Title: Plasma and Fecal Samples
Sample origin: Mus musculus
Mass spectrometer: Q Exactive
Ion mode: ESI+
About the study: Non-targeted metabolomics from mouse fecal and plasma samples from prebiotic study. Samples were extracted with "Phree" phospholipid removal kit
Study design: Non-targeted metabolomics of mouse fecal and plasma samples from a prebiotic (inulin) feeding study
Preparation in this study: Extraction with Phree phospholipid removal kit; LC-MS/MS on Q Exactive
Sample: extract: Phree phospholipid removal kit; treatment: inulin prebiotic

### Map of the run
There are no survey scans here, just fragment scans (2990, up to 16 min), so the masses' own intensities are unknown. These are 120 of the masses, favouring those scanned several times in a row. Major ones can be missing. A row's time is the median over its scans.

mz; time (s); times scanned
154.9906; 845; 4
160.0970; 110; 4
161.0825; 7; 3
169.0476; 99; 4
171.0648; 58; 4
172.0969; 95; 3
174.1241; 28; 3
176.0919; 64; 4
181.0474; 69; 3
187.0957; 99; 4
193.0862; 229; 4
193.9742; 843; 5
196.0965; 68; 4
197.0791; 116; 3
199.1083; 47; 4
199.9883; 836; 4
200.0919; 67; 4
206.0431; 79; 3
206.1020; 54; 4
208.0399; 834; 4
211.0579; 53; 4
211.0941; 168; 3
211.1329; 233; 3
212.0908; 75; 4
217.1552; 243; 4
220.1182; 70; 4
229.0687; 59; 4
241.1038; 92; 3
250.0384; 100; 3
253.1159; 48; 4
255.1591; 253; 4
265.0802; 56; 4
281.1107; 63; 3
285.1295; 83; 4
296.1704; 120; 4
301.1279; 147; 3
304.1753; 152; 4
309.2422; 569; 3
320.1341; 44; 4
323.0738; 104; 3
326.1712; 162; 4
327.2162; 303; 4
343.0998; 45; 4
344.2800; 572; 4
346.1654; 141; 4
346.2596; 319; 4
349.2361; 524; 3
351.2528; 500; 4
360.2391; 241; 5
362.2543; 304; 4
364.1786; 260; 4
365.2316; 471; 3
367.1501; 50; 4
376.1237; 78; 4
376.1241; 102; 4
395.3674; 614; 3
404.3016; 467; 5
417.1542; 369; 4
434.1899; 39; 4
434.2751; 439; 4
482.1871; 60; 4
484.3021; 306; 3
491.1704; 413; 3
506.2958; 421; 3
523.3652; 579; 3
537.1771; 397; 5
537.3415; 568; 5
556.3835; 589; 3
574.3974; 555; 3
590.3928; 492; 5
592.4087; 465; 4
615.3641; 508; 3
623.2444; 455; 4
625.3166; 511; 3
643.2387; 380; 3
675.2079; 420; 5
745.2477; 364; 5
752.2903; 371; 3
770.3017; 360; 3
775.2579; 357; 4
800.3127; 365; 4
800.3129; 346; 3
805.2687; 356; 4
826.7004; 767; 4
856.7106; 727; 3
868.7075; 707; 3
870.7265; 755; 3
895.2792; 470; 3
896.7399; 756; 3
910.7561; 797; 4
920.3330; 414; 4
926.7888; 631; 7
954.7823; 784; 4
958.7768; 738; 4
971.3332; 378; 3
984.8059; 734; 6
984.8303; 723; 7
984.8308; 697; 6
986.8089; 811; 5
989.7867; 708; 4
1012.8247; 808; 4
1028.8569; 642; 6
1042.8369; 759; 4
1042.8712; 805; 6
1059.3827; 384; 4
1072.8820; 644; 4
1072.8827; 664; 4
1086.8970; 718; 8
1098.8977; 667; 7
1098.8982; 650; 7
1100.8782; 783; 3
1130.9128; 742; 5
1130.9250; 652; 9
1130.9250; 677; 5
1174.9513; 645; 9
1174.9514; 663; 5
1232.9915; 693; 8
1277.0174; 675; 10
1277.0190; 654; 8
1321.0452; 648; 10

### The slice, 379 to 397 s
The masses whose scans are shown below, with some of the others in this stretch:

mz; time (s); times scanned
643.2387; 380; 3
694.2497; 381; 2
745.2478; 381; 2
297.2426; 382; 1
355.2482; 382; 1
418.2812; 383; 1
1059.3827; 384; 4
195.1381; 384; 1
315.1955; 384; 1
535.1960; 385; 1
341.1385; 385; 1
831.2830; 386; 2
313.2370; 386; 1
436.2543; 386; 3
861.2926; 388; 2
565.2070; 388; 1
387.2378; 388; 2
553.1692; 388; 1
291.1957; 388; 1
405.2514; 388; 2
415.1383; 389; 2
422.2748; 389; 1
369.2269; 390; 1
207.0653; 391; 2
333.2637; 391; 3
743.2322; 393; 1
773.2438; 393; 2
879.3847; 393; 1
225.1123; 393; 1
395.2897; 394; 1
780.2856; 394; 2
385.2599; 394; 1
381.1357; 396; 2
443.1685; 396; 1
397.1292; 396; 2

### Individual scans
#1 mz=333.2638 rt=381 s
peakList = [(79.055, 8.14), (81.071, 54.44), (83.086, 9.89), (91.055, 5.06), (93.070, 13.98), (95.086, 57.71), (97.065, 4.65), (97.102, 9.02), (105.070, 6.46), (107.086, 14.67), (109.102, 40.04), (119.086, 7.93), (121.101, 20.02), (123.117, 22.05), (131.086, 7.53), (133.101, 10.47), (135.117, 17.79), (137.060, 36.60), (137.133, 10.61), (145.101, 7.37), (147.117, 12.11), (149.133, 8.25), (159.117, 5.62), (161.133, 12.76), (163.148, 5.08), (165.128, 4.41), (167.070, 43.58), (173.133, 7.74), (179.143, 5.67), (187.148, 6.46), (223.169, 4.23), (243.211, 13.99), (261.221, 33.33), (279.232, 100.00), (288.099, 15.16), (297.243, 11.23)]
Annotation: Ion C18H37O5+, likely [M+H]+ of C18H36O5; structure open. Likely class: Fatty Acyls.
Fragment ions:
  79.055 = C6H7+
  81.071 = C6H9+
  83.086 = C6H11+
  91.055 = C7H7+
  93.070 = C7H9+
  95.086 = C7H11+
  97.065 = C6H9O+
  97.102 = C7H13+
  105.070 = C8H9+
  107.086 = C8H11+
  109.102 = C8H13+
  119.086 = C9H11+
  121.101 = C9H13+
  123.117 = C9H15+
  131.086 = C10H11+
  133.101 = C10H13+
  135.117 = C10H15+
  137.060 = C8H9O2+
  137.133 = C10H17+
  145.101 = C11H13+
  147.117 = C11H15+
  149.133 = C11H17+
  159.117 = C12H15+
  161.133 = C12H17+
  163.148 = C12H19+
  165.128 = C11H17O+
  173.133 = C13H17+
  179.143 = C12H19O+
  243.211 = C18H27+
  261.221 = C18H29O+
  279.232 = C18H31O2+
  297.243 = C18H33O3+

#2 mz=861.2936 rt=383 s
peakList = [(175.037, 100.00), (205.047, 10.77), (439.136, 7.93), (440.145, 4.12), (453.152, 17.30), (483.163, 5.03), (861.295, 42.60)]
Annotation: Best ion formula, uncertain: C43H50NaO17+.
Fragment ions:
  175.037 = C8H8NaO3+
  205.047 = C9H10NaO4+
  439.136 = C22H24NaO8+
  453.152 = C23H26NaO8+
  483.163 = C24H28NaO9+
  861.295 = precursor

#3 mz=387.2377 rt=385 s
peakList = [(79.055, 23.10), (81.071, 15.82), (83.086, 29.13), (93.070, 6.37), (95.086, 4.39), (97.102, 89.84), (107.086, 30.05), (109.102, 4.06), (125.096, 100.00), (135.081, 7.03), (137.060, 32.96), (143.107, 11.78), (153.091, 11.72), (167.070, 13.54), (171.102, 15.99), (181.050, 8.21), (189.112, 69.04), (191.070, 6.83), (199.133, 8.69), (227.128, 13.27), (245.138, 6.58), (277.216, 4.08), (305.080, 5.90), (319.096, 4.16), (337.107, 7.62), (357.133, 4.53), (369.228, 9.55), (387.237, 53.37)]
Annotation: Composition C20H35O7+; not identified further.
Fragment ions:
  79.055 = C6H7+
  81.071 = C6H9+
  83.086 = C6H11+
  93.070 = C7H9+
  95.086 = C7H11+
  97.102 = C7H13+
  107.086 = C8H11+
  109.102 = C8H13+
  125.096 = C8H13O+
  135.081 = C9H11O+
  137.060 = C8H9O2+
  143.107 = C8H15O2+
  153.091 = C9H13O2+
  167.070 = C9H11O3+
  171.102 = C9H15O3+
  181.050 = C9H9O4+
  189.112 = C9H17O4+
  191.070 = C11H11O3+
  199.133 = C11H19O3+
  227.128 = C12H19O4+
  245.138 = C12H21O5+
  277.216 = C18H29O2+
  369.228 = C20H33O6+
  387.237 = precursor

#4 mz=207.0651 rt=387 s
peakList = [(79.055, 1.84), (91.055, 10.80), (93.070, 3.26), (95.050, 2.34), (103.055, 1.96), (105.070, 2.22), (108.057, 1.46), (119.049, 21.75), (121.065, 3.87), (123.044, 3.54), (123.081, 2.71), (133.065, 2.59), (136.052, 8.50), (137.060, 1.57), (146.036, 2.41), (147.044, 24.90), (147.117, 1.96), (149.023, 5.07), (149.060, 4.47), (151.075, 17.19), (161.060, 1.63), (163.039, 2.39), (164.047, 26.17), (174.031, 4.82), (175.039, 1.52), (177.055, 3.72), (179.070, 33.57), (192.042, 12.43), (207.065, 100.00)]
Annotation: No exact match. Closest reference: 3,4-Dimethoxycinnamic acid, COc1ccc(C=CC(=O)O)cc1OC ([M+H-H2O]+ 191.0703), shifted by +15.9949 (+O). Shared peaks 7, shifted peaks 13. That gives C11H11O4+. The scaffold is a hypothesis.
Fragment ions:
  79.055 = C6H7+
  91.055 = C7H7+
  95.050 = C6H7O+
  103.055 = C8H7+
  105.070 = C8H9+
  119.049 = C8H7O+
  121.065 = C8H9O+
  123.044 = C7H7O2+
  133.065 = C9H9O+
  136.052 = C8H8O2+•
  147.044 = C9H7O2+
  149.023 = C8H5O3+
  149.060 = C9H9O2+
  151.075 = C9H11O2+
  161.060 = C10H9O2+
  163.039 = C9H7O3+
  164.047 = C9H8O3+•
  177.055 = C10H9O3+
  179.070 = C10H11O3+
  192.042 = C10H8O4+•
  207.065 = precursor

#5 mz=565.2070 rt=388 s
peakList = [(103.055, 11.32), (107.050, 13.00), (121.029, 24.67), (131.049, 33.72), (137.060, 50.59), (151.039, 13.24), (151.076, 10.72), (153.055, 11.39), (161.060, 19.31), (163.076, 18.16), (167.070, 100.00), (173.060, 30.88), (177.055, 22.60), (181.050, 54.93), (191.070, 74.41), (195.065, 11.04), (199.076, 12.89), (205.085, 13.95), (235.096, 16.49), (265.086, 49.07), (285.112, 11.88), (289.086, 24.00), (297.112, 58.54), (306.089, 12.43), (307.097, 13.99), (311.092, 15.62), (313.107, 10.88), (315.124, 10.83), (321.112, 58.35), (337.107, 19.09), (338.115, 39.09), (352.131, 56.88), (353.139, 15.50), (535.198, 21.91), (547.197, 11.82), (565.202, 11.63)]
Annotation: Best ion formula, uncertain: C31H33O10+.
Fragment ions:
  103.055 = C8H7+
  107.050 = C7H7O+
  121.029 = C7H5O2+
  131.049 = C9H7O+
  137.060 = C8H9O2+
  151.039 = C8H7O3+
  151.076 = C9H11O2+
  153.055 = C8H9O3+
  161.060 = C10H9O2+
  163.076 = C10H11O2+
  167.070 = C9H11O3+
  173.060 = C11H9O2+
  177.055 = C10H9O3+
  181.050 = C9H9O4+
  191.070 = C11H11O3+
  195.065 = C10H11O4+
  199.076 = C13H11O2+
  265.086 = C17H13O3+
  285.112 = C17H17O4+
  289.086 = C19H13O3+
  297.112 = C18H17O4+
  306.089 = C19H14O4+•
  307.097 = C19H15O4+
  311.092 = C18H15O5+
  313.107 = C18H17O5+
  315.124 = C18H19O5+
  321.112 = C20H17O4+
  337.107 = C20H17O5+
  338.115 = C20H18O5+•
  352.131 = C21H20O5+•
  353.139 = C21H21O5+
  535.198 = C30H31O9+
  547.197 = C31H31O9+
  565.202 = precursor

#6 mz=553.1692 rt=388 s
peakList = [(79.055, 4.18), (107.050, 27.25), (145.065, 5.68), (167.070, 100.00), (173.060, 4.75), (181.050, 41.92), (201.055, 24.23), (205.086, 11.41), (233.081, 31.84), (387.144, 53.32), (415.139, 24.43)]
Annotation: Fragments with one fitting formula: 107.050 C7H7O+. Tentative formulas, best first: C29H29O11+ 0.19. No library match.

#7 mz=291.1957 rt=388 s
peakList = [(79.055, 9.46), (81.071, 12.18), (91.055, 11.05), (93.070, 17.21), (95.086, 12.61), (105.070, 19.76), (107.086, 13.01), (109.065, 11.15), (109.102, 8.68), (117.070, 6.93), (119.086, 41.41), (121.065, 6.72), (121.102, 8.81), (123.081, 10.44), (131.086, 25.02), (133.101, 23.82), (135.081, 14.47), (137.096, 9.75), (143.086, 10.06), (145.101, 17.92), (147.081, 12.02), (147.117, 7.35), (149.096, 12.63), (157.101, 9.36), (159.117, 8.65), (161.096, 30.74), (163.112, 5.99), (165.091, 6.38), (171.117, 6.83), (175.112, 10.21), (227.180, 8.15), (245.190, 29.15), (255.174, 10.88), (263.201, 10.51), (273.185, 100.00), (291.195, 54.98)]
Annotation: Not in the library, but it fragments like 8-[3-oxo-2-[(E)-pent-2-enyl]cyclopenten-1-yl]octanoic acid (CCC=CCC1=C(CCCCCCCC(=O)O)CCC1=O) offset by -2.0157 = -H2. (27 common, 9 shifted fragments) That gives C18H26O3 ([M+H]+). Reads as two fewer hydrogens (one more ring or double bond). The link is tentative.
Fragment ions:
  79.055 = C6H7+
  81.071 = C6H9+
  91.055 = C7H7+
  93.070 = C7H9+
  95.086 = C7H11+
  105.070 = C8H9+
  107.086 = C8H11+
  109.065 = C7H9O+
  109.102 = C8H13+
  117.070 = C9H9+
  119.086 = C9H11+
  121.065 = C8H9O+
  121.102 = C9H13+
  123.081 = C8H11O+
  131.086 = C10H11+
  133.101 = C10H13+
  135.081 = C9H11O+
  137.096 = C9H13O+
  143.086 = C11H11+
  145.101 = C11H13+
  147.081 = C10H11O+
  147.117 = C11H15+
  149.096 = C10H13O+
  157.101 = C12H13+
  159.117 = C12H15+
  161.096 = C11H13O+
  163.112 = C11H15O+
  171.117 = C13H15+
  175.112 = C12H15O+
  245.190 = C17H25O+
  255.174 = C18H23O+
  273.185 = C18H25O2+
  291.195 = precursor

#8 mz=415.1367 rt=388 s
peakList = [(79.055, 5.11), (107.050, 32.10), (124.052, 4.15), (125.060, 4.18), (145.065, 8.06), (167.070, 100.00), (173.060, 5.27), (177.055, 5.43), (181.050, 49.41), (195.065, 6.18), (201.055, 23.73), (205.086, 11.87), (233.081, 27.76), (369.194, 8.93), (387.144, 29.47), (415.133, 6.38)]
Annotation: Composition C22H23O8+; not identified further.
Ranked candidates:
  COc1cc(C=C(C=O)C(C=O)=Cc2cc(OC)c(O)c(OC)c2)cc(OC)c1O as [M+H]+ (19%)
  C=C(C(=O)c1cc(OC)c(O)c(OC)c1)C(CO)C(=O)c1cc(OC)c(O)c(OC)c1 as [M+H-H2O]+ (7%)
  COc1cc(C2OC(=O)C3C(c4cc(OC)c(O)c(OC)c4)OCC23)cc(OC)c1O as [M+H-H2O]+ (in silico) (4%)
  something else (70%)
Fragment ions:
  79.055 = C6H7+
  107.050 = C7H7O+
  125.060 = C7H9O2+
  145.065 = C10H9O+
  167.070 = C9H11O3+
  173.060 = C11H9O2+
  177.055 = C10H9O3+
  181.050 = C9H9O4+
  195.065 = C10H11O4+
  201.055 = C12H9O3+
  205.086 = C12H13O3+
  233.081 = C13H13O4+
  387.144 = C21H23O7+

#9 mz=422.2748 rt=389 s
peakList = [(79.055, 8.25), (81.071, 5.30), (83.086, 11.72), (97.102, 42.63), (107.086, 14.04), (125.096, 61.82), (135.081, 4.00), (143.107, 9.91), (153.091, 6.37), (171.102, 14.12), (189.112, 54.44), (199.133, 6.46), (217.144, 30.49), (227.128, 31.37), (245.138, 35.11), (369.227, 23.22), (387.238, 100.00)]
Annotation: Best ion formula, uncertain: C20H40NO8+.
Fragment ions:
  79.055 = C6H7+
  81.071 = C6H9+
  83.086 = C6H11+
  97.102 = C7H13+
  107.086 = C8H11+
  125.096 = C8H13O+
  135.081 = C9H11O+
  143.107 = C8H15O2+
  153.091 = C9H13O2+
  171.102 = C9H15O3+
  189.112 = C9H17O4+
  199.133 = C11H19O3+
  217.144 = C11H21O4+
  227.128 = C12H19O4+
  245.138 = C12H21O5+
  369.227 = C20H33O6+
  387.238 = C20H35O7+

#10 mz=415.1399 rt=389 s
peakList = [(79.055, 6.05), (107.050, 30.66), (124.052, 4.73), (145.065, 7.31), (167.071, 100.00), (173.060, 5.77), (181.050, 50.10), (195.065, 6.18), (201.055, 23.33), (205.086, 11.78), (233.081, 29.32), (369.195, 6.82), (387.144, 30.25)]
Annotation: Composition C22H23O8+; not identified further.
Ranked candidates:
  COc1cc(C=C(C=O)C(C=O)=Cc2cc(OC)c(O)c(OC)c2)cc(OC)c1O as [M+H]+ (19%)
  C=C(C(=O)c1cc(OC)c(O)c(OC)c1)C(CO)C(=O)c1cc(OC)c(O)c(OC)c1 as [M+H-H2O]+ (7%)
  COc1cc(C2OC(=O)C3C(c4cc(OC)c(O)c(OC)c4)OCC23)cc(OC)c1O as [M+H-H2O]+ (in silico) (4%)
  something else (70%)
Fragment ions:
  79.055 = C6H7+
  107.050 = C7H7O+
  145.065 = C10H9O+
  167.071 = C9H11O3+
  173.060 = C11H9O2+
  181.050 = C9H9O4+
  195.065 = C10H11O4+
  201.055 = C12H9O3+
  205.086 = C12H13O3+
  233.081 = C13H13O4+
  387.144 = C21H23O7+

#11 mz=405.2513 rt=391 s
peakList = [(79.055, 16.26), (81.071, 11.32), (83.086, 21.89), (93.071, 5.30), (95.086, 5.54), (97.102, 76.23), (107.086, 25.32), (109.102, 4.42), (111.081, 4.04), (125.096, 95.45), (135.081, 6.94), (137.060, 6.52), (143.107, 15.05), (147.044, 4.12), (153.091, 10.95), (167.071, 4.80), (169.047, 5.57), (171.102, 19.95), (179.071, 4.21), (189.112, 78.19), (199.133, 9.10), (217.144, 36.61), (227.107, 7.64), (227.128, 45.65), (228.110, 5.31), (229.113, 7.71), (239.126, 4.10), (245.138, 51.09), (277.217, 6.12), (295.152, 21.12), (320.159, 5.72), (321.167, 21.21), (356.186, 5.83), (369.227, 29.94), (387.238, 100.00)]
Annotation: Fragments with one fitting formula: 171.102 C9H15O3+, 143.107 C8H15O2+, 135.081 C9H11O+, 125.096 C8H13O+, 107.086 C8H11+, 97.102 C7H13+, 95.086 C7H11+, 93.071 C7H9+, 83.086 C6H11+, 81.071 C6H9+, 79.055 C6H7+. Formula: undetermined. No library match.

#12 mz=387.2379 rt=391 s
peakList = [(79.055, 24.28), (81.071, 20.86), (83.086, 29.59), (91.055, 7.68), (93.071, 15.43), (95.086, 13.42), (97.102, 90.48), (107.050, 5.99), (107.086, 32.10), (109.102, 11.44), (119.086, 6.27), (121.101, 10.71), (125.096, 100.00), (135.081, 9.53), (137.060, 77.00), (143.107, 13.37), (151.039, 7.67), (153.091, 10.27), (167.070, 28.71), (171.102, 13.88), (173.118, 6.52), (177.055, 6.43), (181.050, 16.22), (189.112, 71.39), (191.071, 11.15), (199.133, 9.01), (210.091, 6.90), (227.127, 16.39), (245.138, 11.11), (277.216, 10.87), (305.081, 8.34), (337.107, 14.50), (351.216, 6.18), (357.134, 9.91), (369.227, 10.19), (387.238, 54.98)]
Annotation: Composition C20H35O7+; not identified further.
Fragment ions:
  79.055 = C6H7+
  81.071 = C6H9+
  83.086 = C6H11+
  91.055 = C7H7+
  93.071 = C7H9+
  95.086 = C7H11+
  97.102 = C7H13+
  107.050 = C7H7O+
  107.086 = C8H11+
  109.102 = C8H13+
  119.086 = C9H11+
  121.101 = C9H13+
  125.096 = C8H13O+
  135.081 = C9H11O+
  137.060 = C8H9O2+
  143.107 = C8H15O2+
  151.039 = C8H7O3+
  153.091 = C9H13O2+
  167.070 = C9H11O3+
  171.102 = C9H15O3+
  173.118 = C9H17O3+
  177.055 = C10H9O3+
  181.050 = C9H9O4+
  189.112 = C9H17O4+
  191.071 = C11H11O3+
  199.133 = C11H19O3+
  227.127 = C12H19O4+
  245.138 = C12H21O5+
  277.216 = C18H29O2+
  369.227 = C20H33O6+
  387.238 = precursor

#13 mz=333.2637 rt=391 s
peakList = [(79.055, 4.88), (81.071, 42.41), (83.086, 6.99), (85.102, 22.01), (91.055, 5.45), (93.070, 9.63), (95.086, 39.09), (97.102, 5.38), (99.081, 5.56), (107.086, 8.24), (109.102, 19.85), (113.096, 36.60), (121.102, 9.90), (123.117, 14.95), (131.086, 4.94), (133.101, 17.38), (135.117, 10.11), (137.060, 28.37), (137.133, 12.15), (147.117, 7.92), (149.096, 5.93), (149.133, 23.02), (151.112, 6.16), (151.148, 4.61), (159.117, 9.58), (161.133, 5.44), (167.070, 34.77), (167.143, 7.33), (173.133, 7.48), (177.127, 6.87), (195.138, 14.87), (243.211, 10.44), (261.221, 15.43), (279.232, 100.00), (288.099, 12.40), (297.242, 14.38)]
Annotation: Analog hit: FA 18:1;O2 | [M+H]+ | delta +18.0106 | +H2O. (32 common, 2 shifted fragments) That gives C18H37O5+. The scaffold is a hypothesis.
Fragment ions:
  79.055 = C6H7+
  81.071 = C6H9+
  83.086 = C6H11+
  85.102 = C6H13+
  91.055 = C7H7+
  93.070 = C7H9+
  95.086 = C7H11+
  97.102 = C7H13+
  99.081 = C6H11O+
  107.086 = C8H11+
  109.102 = C8H13+
  113.096 = C7H13O+
  121.102 = C9H13+
  123.117 = C9H15+
  133.101 = C10H13+
  135.117 = C10H15+
  137.133 = C10H17+
  147.117 = C11H15+
  149.133 = C11H17+
  151.112 = C10H15O+
  151.148 = C11H19+
  161.133 = C12H17+
  167.143 = C11H19O+
  173.133 = C13H17+
  243.211 = C18H27+
  261.221 = C18H29O+
  279.232 = C18H31O2+
  297.242 = C18H33O3+

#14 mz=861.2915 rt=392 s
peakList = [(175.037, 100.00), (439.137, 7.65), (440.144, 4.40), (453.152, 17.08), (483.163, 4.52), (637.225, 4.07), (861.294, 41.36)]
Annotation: Best ion formula, uncertain: C43H50NaO17+.
Fragment ions:
  175.037 = C8H8NaO3+
  439.137 = C22H24NaO8+
  453.152 = C23H26NaO8+
  483.163 = C24H28NaO9+
  637.225 = C32H38NaO12+
  861.294 = precursor

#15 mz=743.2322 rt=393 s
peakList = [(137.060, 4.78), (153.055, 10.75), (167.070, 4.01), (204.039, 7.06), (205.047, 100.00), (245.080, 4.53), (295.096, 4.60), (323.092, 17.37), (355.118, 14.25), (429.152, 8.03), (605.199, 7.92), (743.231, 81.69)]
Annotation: Fragments with one fitting formula: 153.055 C8H9O3+. Tentative formulas, best first: C33H44O17P+ 0.29; C38H40NaO14+ 0.09. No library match.

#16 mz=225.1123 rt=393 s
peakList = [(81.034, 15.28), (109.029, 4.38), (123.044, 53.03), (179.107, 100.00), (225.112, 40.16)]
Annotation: Ion C12H17O4+, likely [M+H]+ of C12H16O4; structure open.
Fragment ions:
  81.034 = C5H5O+
  109.029 = C6H5O2+
  123.044 = C7H7O2+
  179.107 = C11H15O2+
  225.112 = precursor

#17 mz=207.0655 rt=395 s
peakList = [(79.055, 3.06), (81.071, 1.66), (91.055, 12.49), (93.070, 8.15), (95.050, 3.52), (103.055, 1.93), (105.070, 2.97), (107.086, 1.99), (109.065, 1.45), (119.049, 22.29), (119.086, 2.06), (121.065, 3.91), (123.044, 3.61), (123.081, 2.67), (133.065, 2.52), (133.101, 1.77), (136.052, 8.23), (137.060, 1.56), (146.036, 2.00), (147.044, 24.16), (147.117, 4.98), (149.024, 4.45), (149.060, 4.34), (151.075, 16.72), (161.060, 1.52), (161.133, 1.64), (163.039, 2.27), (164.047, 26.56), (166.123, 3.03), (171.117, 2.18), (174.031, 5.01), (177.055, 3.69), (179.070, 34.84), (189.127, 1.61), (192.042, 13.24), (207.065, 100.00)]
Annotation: Composition C11H11O4+; not identified further.
Fragment ions:
  79.055 = C6H7+
  91.055 = C7H7+
  93.070 = C7H9+
  95.050 = C6H7O+
  103.055 = C8H7+
  105.070 = C8H9+
  107.086 = C8H11+
  109.065 = C7H9O+
  119.049 = C8H7O+
  119.086 = C9H11+
  121.065 = C8H9O+
  123.044 = C7H7O2+
  123.081 = C8H11O+
  133.065 = C9H9O+
  136.052 = C8H8O2+•
  137.060 = C8H9O2+
  147.044 = C9H7O2+
  149.024 = C8H5O3+
  149.060 = C9H9O2+
  151.075 = C9H11O2+
  161.060 = C10H9O2+
  163.039 = C9H7O3+
  164.047 = C9H8O3+•
  174.031 = C10H6O3+•
  177.055 = C10H9O3+
  179.070 = C10H11O3+
  192.042 = C10H8O4+•
  207.065 = precursor

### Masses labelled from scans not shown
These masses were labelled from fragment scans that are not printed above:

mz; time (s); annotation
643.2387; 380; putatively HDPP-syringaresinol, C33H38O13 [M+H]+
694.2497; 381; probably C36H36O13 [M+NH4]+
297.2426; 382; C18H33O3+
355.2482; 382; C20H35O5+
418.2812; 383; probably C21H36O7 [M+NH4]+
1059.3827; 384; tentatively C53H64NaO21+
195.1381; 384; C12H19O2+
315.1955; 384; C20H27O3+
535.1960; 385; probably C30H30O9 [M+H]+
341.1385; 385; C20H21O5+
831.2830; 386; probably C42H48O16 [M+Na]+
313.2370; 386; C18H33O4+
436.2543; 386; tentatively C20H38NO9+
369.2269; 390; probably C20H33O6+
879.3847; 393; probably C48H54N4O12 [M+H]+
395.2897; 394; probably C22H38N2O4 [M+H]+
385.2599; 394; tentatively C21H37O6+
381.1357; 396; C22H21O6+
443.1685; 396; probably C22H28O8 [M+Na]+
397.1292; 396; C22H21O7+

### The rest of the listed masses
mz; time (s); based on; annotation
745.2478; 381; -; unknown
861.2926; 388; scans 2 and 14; tentatively C43H50NaO17+
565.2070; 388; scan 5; tentatively C31H33O10+
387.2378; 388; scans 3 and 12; C20H35O7+
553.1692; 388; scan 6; unknown
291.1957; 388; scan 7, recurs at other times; probably C18H26O3 [M+H]+ (perhaps background, or a peak's tail)
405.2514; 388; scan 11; unknown
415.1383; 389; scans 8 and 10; C22H23O8+
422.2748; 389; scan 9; tentatively C20H40NO8+
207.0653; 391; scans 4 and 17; C11H11O4+
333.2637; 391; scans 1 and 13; probably C18H36O5 [M+H]+
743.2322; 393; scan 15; unknown
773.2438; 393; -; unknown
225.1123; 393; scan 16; probably C12H16O4 [M+H]+
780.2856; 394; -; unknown